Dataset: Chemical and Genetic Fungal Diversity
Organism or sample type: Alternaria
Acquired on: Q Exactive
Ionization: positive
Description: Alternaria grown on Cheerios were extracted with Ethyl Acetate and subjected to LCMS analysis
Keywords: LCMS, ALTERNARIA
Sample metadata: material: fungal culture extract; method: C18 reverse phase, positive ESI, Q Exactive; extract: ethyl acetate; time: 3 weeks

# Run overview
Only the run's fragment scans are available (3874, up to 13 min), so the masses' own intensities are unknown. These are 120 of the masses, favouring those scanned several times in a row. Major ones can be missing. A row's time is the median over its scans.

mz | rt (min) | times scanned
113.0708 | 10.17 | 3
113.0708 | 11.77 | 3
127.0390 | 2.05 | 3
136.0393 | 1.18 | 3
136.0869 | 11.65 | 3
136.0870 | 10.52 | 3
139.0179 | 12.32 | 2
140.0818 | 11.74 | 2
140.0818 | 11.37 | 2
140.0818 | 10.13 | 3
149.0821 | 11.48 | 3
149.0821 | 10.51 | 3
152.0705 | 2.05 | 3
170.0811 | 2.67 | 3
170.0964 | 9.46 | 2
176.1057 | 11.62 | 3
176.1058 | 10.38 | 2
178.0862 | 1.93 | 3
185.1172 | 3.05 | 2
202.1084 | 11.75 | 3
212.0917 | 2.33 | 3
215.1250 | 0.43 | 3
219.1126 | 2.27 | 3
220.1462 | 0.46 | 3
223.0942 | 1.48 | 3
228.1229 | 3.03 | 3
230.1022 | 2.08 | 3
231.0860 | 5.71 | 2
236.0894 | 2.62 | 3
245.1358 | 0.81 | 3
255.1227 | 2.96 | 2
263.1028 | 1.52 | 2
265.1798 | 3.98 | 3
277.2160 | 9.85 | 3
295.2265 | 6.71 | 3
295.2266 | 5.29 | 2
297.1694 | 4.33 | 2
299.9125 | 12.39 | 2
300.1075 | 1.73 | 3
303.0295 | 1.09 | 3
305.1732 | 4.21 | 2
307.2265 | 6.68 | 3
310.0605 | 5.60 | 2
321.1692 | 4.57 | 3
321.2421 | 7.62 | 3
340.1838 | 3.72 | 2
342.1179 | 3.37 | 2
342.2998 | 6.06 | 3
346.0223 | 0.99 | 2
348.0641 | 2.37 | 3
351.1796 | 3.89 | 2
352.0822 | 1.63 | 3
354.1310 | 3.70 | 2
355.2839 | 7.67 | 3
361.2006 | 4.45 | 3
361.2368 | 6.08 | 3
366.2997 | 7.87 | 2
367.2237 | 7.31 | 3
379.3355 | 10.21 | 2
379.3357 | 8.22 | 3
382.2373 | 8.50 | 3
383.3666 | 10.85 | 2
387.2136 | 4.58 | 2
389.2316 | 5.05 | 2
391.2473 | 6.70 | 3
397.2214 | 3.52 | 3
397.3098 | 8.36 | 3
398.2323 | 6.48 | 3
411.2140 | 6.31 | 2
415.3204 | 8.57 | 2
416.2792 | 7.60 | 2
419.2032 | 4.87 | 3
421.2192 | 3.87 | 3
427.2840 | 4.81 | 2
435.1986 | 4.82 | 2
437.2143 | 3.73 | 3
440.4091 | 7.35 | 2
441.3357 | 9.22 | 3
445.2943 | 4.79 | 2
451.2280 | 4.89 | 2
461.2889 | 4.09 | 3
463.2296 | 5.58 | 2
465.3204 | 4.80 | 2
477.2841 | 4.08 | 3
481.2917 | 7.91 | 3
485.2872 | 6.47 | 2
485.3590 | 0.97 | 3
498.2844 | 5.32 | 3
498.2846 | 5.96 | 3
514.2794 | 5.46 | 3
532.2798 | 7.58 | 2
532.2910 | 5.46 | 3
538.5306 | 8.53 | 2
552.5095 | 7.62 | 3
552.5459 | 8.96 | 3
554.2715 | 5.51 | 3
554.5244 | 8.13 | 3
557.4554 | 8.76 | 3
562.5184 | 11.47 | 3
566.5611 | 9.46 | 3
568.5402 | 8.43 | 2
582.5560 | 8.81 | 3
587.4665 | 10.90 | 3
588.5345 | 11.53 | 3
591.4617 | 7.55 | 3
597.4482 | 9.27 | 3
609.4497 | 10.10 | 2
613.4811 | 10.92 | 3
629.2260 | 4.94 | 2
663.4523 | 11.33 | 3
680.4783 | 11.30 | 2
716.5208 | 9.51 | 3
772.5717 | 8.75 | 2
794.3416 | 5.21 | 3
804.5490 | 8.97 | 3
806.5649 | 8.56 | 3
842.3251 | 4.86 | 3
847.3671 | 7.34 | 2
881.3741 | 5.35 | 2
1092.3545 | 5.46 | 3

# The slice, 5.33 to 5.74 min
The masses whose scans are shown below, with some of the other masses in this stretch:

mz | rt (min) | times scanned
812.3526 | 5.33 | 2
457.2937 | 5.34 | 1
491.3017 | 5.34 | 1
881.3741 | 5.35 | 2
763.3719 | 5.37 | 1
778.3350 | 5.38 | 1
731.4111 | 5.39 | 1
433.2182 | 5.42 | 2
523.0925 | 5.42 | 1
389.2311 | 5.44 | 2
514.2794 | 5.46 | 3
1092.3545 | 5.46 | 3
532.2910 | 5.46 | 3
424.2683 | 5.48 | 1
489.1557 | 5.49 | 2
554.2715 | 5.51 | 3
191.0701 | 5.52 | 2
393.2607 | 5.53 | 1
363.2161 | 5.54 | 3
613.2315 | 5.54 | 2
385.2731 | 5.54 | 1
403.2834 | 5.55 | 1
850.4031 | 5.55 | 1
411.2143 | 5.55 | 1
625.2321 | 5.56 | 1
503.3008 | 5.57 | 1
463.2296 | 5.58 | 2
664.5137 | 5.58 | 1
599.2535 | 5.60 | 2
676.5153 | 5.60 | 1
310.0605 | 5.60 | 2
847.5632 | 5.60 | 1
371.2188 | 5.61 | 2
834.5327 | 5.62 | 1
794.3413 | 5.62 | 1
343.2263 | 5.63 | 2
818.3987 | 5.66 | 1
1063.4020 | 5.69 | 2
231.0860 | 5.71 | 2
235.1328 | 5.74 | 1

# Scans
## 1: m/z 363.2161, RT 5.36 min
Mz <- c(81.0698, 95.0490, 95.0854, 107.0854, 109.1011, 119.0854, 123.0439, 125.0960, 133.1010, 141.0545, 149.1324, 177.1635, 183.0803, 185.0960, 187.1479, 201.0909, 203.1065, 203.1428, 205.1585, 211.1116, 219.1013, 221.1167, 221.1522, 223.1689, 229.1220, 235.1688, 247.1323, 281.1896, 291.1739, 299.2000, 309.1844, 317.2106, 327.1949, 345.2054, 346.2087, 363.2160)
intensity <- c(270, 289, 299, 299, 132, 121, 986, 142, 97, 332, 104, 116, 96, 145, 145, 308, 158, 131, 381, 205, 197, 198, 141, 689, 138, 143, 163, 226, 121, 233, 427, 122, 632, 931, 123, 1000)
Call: The ion is C21H31O5+. (p = 1.00).
Peaks:
- 363.2160 C21H31O5+ (precursor)
- 345.2054 C21H29O4+ (H2O lost)
- 327.1949 C21H27O3+ (2 H2O lost)
- 317.2106 C20H29O3+ (CH2O2 lost)
- 309.1844 C21H25O2+ (3 H2O lost)
- 299.2000 C20H27O2+ (CH2O2 + H2O lost)
- 291.1739 C21H23O+
- 281.1896 C20H25O+
- 247.1323 C15H19O3+
- 235.1688 C15H23O2+
- 229.1220 C15H17O2+
- 223.1689 C14H23O2+
- 221.1167 C13H17O3+
- 219.1013 C13H15O3+
- 205.1585 C14H21O+
- 203.1428 C14H19O+
- 203.1065 C13H15O2+
- 201.0909 C13H13O2+
- 187.1479 C14H19+
- 185.0960 C13H13O+
- 183.0803 C13H11O+
- 177.1635 C13H21+
- 149.1324 C11H17+
- 141.0545 C7H9O3+
- 125.0960 C8H13O+
- 123.0439 C7H7O2+
- 119.0854 C9H11+
- 109.1011 C8H13+
- 107.0854 C8H11+
- 95.0854 C7H11+
- 95.0490 C6H7O+
- 81.0698 C6H9+

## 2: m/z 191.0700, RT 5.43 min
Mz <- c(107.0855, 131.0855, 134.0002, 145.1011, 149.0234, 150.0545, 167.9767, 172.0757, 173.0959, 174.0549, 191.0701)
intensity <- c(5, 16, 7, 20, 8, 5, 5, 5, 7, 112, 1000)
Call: The ion is C11H11O3+. A better scan would help confirm this.

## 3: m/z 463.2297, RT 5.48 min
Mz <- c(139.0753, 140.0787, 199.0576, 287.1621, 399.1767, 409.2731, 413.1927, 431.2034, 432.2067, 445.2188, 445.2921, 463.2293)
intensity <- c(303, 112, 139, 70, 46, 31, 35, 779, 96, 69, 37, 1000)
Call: C23H36NaO8+; most likely C23H36O8 as [M+Na]+. No structure assigned. (p = 0.95).
Peaks:
- 463.2293 C23H36NaO8+ (precursor)
- 445.2188 C23H34NaO7+ (H2O lost)
- 431.2034 C22H32NaO7+ (CH4O lost)
- 287.1621 C16H24NaO3+
- 199.0576 C7H12NaO5+
- 139.0753 C8H11O2+

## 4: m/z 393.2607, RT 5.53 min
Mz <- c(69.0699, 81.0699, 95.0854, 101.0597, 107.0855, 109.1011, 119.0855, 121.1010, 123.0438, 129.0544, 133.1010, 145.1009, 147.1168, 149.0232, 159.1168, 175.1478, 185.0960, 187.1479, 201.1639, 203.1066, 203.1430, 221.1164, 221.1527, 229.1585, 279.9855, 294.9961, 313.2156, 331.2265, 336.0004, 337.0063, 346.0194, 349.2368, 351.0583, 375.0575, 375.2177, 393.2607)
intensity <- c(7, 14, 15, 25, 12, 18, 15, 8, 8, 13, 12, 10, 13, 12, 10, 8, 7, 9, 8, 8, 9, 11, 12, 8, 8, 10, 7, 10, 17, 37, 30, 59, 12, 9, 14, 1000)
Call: Fragments with one fitting formula: 159.1168 C12H15+, 147.1168 C11H15+, 145.1009 C11H13+, 129.0544 C6H9O3+, 123.0438 C7H7O2+, 119.0855 C9H11+, 109.1011 C8H13+, 107.0855 C8H11+, 101.0597 C5H9O2+, 95.0854 C7H11+, 81.0699 C6H9+, 69.0699 C5H9+.

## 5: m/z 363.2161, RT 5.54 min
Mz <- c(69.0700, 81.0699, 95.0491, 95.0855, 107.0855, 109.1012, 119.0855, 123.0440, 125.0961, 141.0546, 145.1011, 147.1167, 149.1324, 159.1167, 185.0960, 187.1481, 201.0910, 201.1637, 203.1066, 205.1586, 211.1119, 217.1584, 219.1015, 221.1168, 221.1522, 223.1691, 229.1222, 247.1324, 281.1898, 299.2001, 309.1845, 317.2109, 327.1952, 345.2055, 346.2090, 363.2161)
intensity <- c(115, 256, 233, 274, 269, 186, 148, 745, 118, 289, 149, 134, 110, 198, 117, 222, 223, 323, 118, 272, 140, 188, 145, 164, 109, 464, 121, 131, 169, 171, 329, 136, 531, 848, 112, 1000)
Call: C21H31O5+; most likely C21H30O5 as [M+H]+. No structure assigned. (p = 0.96). Likely class: Prenol lipids.
Chance of each structure for C21H30O5 [M+H]+:
- Tricycloalternarene K, CC(CCCC(C)C1=CCC2(C)OC3=C(CC12)C(=O)CCC3O)C(=O)O (0.08)
- CC(CCCC(C)C1=CCC2(C)OC3=C(CC12)C(=O)C(O)CC3)C(=O)O (0.04)
- CC(C=O)=CCCC(C)C1=CCC(C)(O)C1CC1=C(O)CCC(O)C1=O (0.03)
- other (0.85)
Peaks:
- 363.2161 C21H31O5+ (precursor)
- 345.2055 C21H29O4+ (H2O lost)
- 327.1952 C21H27O3+ (2 H2O lost)
- 317.2109 C20H29O3+ (CH2O2 lost)
- 309.1845 C21H25O2+ (3 H2O lost)
- 299.2001 C20H27O2+ (CH2O2 + H2O lost)
- 281.1898 C20H25O+
- 247.1324 C15H19O3+
- 229.1222 C15H17O2+
- 223.1691 C14H23O2+
- 221.1168 C13H17O3+
- 219.1015 C13H15O3+
- 217.1584 C15H21O+
- 205.1586 C14H21O+
- 203.1066 C13H15O2+
- 201.1637 C15H21+
- 201.0910 C13H13O2+
- 187.1481 C14H19+
- 185.0960 C13H13O+
- 159.1167 C12H15+
- 149.1324 C11H17+
- 147.1167 C11H15+
- 145.1011 C11H13+
- 141.0546 C7H9O3+
- 125.0961 C8H13O+
- 123.0440 C7H7O2+
- 119.0855 C9H11+
- 109.1012 C8H13+
- 107.0855 C8H11+
- 95.0855 C7H11+
- 95.0491 C6H7O+
- 81.0699 C6H9+
- 69.0700 C5H9+

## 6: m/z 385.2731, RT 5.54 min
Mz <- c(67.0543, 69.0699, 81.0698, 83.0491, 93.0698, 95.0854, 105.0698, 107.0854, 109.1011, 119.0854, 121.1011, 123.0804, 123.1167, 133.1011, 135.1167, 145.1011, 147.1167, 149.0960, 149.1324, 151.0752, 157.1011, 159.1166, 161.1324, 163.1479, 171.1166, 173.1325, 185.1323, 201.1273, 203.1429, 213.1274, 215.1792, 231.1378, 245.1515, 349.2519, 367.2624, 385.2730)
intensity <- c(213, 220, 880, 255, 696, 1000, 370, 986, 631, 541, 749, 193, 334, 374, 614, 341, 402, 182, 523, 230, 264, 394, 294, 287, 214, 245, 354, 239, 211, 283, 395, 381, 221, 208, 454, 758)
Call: The ion is C25H37O3+. (p = 1.00).
Peaks:
- 385.2730 C25H37O3+ (precursor)
- 367.2624 C25H35O2+ (H2O lost)
- 349.2519 C25H33O+ (2 H2O lost)
- 231.1378 C15H19O2+
- 215.1792 C16H23+
- 213.1274 C15H17O+
- 203.1429 C14H19O+
- 201.1273 C14H17O+
- 185.1323 C14H17+
- 173.1325 C13H17+
- 171.1166 C13H15+
- 163.1479 C12H19+
- 161.1324 C12H17+
- 159.1166 C12H15+
- 157.1011 C12H13+
- 151.0752 C9H11O2+
- 149.1324 C11H17+
- 149.0960 C10H13O+
- 147.1167 C11H15+
- 145.1011 C11H13+
- 135.1167 C10H15+
- 123.1167 C9H15+
- 123.0804 C8H11O+
- 119.0854 C9H11+
- 109.1011 C8H13+
- 107.0854 C8H11+
- 105.0698 C8H9+
- 95.0854 C7H11+
- 93.0698 C7H9+
- 83.0491 C5H7O+
- 81.0698 C6H9+
- 69.0699 C5H9+
- 67.0543 C5H7+

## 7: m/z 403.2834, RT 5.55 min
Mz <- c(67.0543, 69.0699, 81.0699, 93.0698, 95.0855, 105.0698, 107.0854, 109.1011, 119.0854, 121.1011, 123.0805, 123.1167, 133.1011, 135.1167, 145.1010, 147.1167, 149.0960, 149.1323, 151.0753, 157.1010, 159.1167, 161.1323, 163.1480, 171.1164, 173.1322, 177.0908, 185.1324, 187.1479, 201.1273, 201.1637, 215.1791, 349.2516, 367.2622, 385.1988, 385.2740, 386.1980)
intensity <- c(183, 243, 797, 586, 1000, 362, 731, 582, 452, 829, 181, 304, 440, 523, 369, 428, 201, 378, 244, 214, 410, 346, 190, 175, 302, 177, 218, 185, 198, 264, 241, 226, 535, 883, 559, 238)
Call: [M+H]+ of C25H38O4; best candidate, uncertain: terpestacin, CC1=CCC2(C)C(=O)C(O)=C(C(C)CO)C2CC=C(C)C(O)CCC(C)=CCC1. (p = 0.51).
Chance of each structure for C25H38O4 [M+H]+:
- terpestacin, CC1=CCC2(C)C(=O)C(O)=C(C(C)CO)C2CC=C(C)C(O)CCC(C)=CCC1 (0.51)
- other (0.49)
Peaks:
- 385.2740 C25H37O3+ (H2O lost)
- 367.2622 C25H35O2+ (2 H2O lost)
- 349.2516 C25H33O+ (3 H2O lost)
- 215.1791 C16H23+
- 201.1637 C15H21+
- 201.1273 C14H17O+
- 187.1479 C14H19+
- 185.1324 C14H17+
- 177.0908 C11H13O2+
- 173.1322 C13H17+
- 171.1164 C13H15+
- 163.1480 C12H19+
- 161.1323 C12H17+
- 159.1167 C12H15+
- 157.1010 C12H13+
- 151.0753 C9H11O2+
- 149.1323 C11H17+
- 149.0960 C10H13O+
- 147.1167 C11H15+
- 145.1010 C11H13+
- 135.1167 C10H15+
- 123.1167 C9H15+
- 123.0805 C8H11O+
- 119.0854 C9H11+
- 109.1011 C8H13+
- 107.0854 C8H11+
- 105.0698 C8H9+
- 95.0855 C7H11+
- 93.0698 C7H9+
- 81.0699 C6H9+
- 69.0699 C5H9+
- 67.0543 C5H7+

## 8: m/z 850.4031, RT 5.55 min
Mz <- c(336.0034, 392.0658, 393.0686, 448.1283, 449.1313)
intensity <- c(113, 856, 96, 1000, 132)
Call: Ion formula probably C46H60NO14+. Another ion of the same compound would help confirm this.

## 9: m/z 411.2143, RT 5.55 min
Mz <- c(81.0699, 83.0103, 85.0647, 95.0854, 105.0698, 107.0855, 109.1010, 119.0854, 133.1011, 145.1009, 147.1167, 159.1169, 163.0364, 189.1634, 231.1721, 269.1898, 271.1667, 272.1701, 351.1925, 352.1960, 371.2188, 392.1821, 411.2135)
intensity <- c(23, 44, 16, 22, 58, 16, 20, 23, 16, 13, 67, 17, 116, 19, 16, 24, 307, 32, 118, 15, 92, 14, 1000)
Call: C23H32NaO5+; most likely C23H32O5 as [M+Na]+. No structure assigned. (p = 0.92).
Peaks:
- 411.2135 C23H32NaO5+ (precursor)
- 351.1925 C21H28NaO3+ (C2H4O2 lost)
- 271.1667 C16H24NaO2+
- 269.1898 C19H25O+
- 231.1721 C14H24NaO+
- 189.1634 C14H21+
- 163.0364 C7H8NaO3+
- 159.1169 C12H15+
- 147.1167 C11H15+
- 145.1009 C11H13+
- 119.0854 C9H11+
- 109.1010 C8H13+
- 107.0855 C8H11+
- 105.0698 C8H9+
- 95.0854 C7H11+
- 85.0647 C5H9O+
- 83.0103 C2H4NaO2+
- 81.0699 C6H9+

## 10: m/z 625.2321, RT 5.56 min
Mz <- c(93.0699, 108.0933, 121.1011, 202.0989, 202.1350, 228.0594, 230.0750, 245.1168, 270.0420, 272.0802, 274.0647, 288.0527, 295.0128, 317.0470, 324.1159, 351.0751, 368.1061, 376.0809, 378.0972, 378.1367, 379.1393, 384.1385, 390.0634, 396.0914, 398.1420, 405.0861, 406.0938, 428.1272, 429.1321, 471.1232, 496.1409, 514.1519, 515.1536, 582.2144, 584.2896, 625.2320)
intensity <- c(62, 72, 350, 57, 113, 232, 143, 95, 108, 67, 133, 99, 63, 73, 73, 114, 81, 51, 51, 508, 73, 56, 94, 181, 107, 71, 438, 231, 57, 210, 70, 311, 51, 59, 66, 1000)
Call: Fragments with one fitting formula: 93.0699 C7H9+.

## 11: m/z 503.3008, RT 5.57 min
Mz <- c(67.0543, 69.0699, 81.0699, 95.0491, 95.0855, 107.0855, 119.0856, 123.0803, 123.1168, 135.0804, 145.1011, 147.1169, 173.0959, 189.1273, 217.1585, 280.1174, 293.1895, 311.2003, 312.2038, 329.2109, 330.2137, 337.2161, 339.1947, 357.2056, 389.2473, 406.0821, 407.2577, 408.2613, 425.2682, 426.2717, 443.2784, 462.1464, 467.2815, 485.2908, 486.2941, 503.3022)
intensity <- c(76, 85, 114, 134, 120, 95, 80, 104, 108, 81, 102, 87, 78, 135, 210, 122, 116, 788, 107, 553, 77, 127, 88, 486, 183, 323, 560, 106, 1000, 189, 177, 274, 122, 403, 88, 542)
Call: The ion is C29H43O7+. (p = 0.99).
Peaks:
- 503.3022 C29H43O7+ (precursor)
- 485.2908 C29H41O6+ (H2O lost)
- 443.2784 C27H39O5+ (C2H4O2 lost)
- 425.2682 C27H37O4+ (C2H6O3 lost)
- 407.2577 C27H35O3+
- 389.2473 C27H33O2+
- 357.2056 C22H29O4+
- 339.1947 C22H27O3+
- 337.2161 C23H29O2+
- 329.2109 C21H29O3+
- 311.2003 C21H27O2+
- 293.1895 C21H25O+
- 217.1585 C15H21O+
- 189.1273 C13H17O+
- 173.0959 C12H13O+
- 147.1169 C11H15+
- 145.1011 C11H13+
- 135.0804 C9H11O+
- 123.1168 C9H15+
- 123.0803 C8H11O+
- 119.0856 C9H11+
- 107.0855 C8H11+
- 95.0855 C7H11+
- 95.0491 C6H7O+
- 81.0699 C6H9+
- 69.0699 C5H9+
- 67.0543 C5H7+

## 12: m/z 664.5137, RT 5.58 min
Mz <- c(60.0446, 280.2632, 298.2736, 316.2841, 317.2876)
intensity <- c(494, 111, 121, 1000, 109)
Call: Ion formula probably C39H70NO7+. (p = 0.51).
Peaks:
- 316.2841 C18H38NO3+
- 298.2736 C18H36NO2+
- 280.2632 C18H34NO+

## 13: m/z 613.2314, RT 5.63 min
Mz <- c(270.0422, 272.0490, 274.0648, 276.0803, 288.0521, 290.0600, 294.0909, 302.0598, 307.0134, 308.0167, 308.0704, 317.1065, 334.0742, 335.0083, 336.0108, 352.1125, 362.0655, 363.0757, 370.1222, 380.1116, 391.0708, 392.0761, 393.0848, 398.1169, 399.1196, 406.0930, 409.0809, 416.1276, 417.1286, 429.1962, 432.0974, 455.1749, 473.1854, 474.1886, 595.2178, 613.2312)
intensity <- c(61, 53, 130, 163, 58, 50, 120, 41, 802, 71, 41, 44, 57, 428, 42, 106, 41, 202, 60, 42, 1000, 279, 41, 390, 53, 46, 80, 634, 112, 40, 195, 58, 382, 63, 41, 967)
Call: Formula candidates: C30H37N4O8S+ 0.16.

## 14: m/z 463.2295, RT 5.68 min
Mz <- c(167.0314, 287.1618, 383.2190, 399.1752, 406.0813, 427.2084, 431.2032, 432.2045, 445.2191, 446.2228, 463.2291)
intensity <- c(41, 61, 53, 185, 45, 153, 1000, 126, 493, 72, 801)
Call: C23H36NaO8+; most likely C23H36O8 as [M+Na]+. No structure assigned. (p = 0.95).
Peaks:
- 463.2291 C23H36NaO8+ (precursor)
- 445.2191 C23H34NaO7+ (H2O lost)
- 431.2032 C22H32NaO7+ (CH4O lost)
- 383.2190 C22H32NaO4+ (CH4O4 lost)
- 287.1618 C16H24NaO3+
- 167.0314 C6H8NaO4+

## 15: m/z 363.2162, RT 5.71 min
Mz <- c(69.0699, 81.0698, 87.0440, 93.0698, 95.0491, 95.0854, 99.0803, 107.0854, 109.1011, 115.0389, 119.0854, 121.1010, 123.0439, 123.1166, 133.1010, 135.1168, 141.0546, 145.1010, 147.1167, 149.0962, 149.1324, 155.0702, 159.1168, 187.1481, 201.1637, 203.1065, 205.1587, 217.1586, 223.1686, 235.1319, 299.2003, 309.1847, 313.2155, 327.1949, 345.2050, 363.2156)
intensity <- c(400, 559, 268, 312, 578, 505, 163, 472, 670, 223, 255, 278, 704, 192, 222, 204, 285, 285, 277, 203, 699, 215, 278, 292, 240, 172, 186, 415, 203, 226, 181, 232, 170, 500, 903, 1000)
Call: C21H31O5+; most likely C21H30O5 as [M+H]+. No structure assigned. (p = 0.87).
Peaks:
- 363.2156 C21H31O5+ (precursor)
- 345.2050 C21H29O4+ (H2O lost)
- 327.1949 C21H27O3+ (2 H2O lost)
- 309.1847 C21H25O2+ (3 H2O lost)
- 299.2003 C20H27O2+ (CH2O2 + H2O lost)
- 235.1319 C14H19O3+
- 223.1686 C14H23O2+
- 217.1586 C15H21O+
- 205.1587 C14H21O+
- 203.1065 C13H15O2+
- 201.1637 C15H21+
- 187.1481 C14H19+
- 159.1168 C12H15+
- 155.0702 C8H11O3+
- 149.1324 C11H17+
- 149.0962 C10H13O+
- 147.1167 C11H15+
- 145.1010 C11H13+
- 141.0546 C7H9O3+
- 135.1168 C10H15+
- 123.1166 C9H15+
- 123.0439 C7H7O2+
- 119.0854 C9H11+
- 115.0389 C5H7O3+
- 109.1011 C8H13+
- 107.0854 C8H11+
- 99.0803 C6H11O+
- 95.0854 C7H11+
- 95.0491 C6H7O+
- 93.0698 C7H9+
- 87.0440 C4H7O2+
- 81.0698 C6H9+
- 69.0699 C5H9+

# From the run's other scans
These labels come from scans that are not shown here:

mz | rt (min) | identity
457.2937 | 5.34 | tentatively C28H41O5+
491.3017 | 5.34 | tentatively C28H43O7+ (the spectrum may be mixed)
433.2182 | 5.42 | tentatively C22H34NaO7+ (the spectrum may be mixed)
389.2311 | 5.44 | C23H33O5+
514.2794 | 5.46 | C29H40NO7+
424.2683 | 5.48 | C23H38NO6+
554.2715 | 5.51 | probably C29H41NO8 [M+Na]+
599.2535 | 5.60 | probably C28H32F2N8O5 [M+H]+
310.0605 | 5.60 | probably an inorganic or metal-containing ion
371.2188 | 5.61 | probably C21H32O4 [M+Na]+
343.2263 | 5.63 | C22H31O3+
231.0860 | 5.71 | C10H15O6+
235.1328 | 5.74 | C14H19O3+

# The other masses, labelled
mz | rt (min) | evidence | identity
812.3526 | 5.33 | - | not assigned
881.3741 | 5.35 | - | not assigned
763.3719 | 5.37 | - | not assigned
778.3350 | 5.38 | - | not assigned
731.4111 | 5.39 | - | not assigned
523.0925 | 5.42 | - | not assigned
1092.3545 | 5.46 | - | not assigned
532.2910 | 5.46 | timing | probably [M+H]+ of the molecule that gives 554.2715 (C29H41NO8)
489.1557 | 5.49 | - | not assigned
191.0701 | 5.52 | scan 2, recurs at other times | probably C11H11O3+ (perhaps background, or a peak's tail)
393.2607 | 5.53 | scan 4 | not assigned
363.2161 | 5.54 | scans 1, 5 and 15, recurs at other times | probably C21H30O5 [M+H]+ (perhaps background, or a peak's tail)
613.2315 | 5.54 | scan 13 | not assigned
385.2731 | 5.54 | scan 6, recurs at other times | C25H37O3+ (perhaps background, or a peak's tail)
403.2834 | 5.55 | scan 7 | tentatively terpestacin, C25H38O4 [M+H]+
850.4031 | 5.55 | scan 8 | tentatively C46H60NO14+
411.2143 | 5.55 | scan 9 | probably C23H32O5 [M+Na]+
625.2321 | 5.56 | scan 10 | not assigned
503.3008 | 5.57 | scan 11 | C29H43O7+
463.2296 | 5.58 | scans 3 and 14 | probably C23H36O8 [M+Na]+
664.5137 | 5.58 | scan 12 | tentatively C39H70NO7+
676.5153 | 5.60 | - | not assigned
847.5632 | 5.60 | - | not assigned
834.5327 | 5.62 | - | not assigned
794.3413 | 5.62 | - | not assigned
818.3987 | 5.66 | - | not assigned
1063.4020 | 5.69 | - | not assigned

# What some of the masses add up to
- At 5.51 min, 2 masses probably come from one molecule, C29H41NO8: 554.2715 [M+Na]+ and 532.2910 [M+H]+.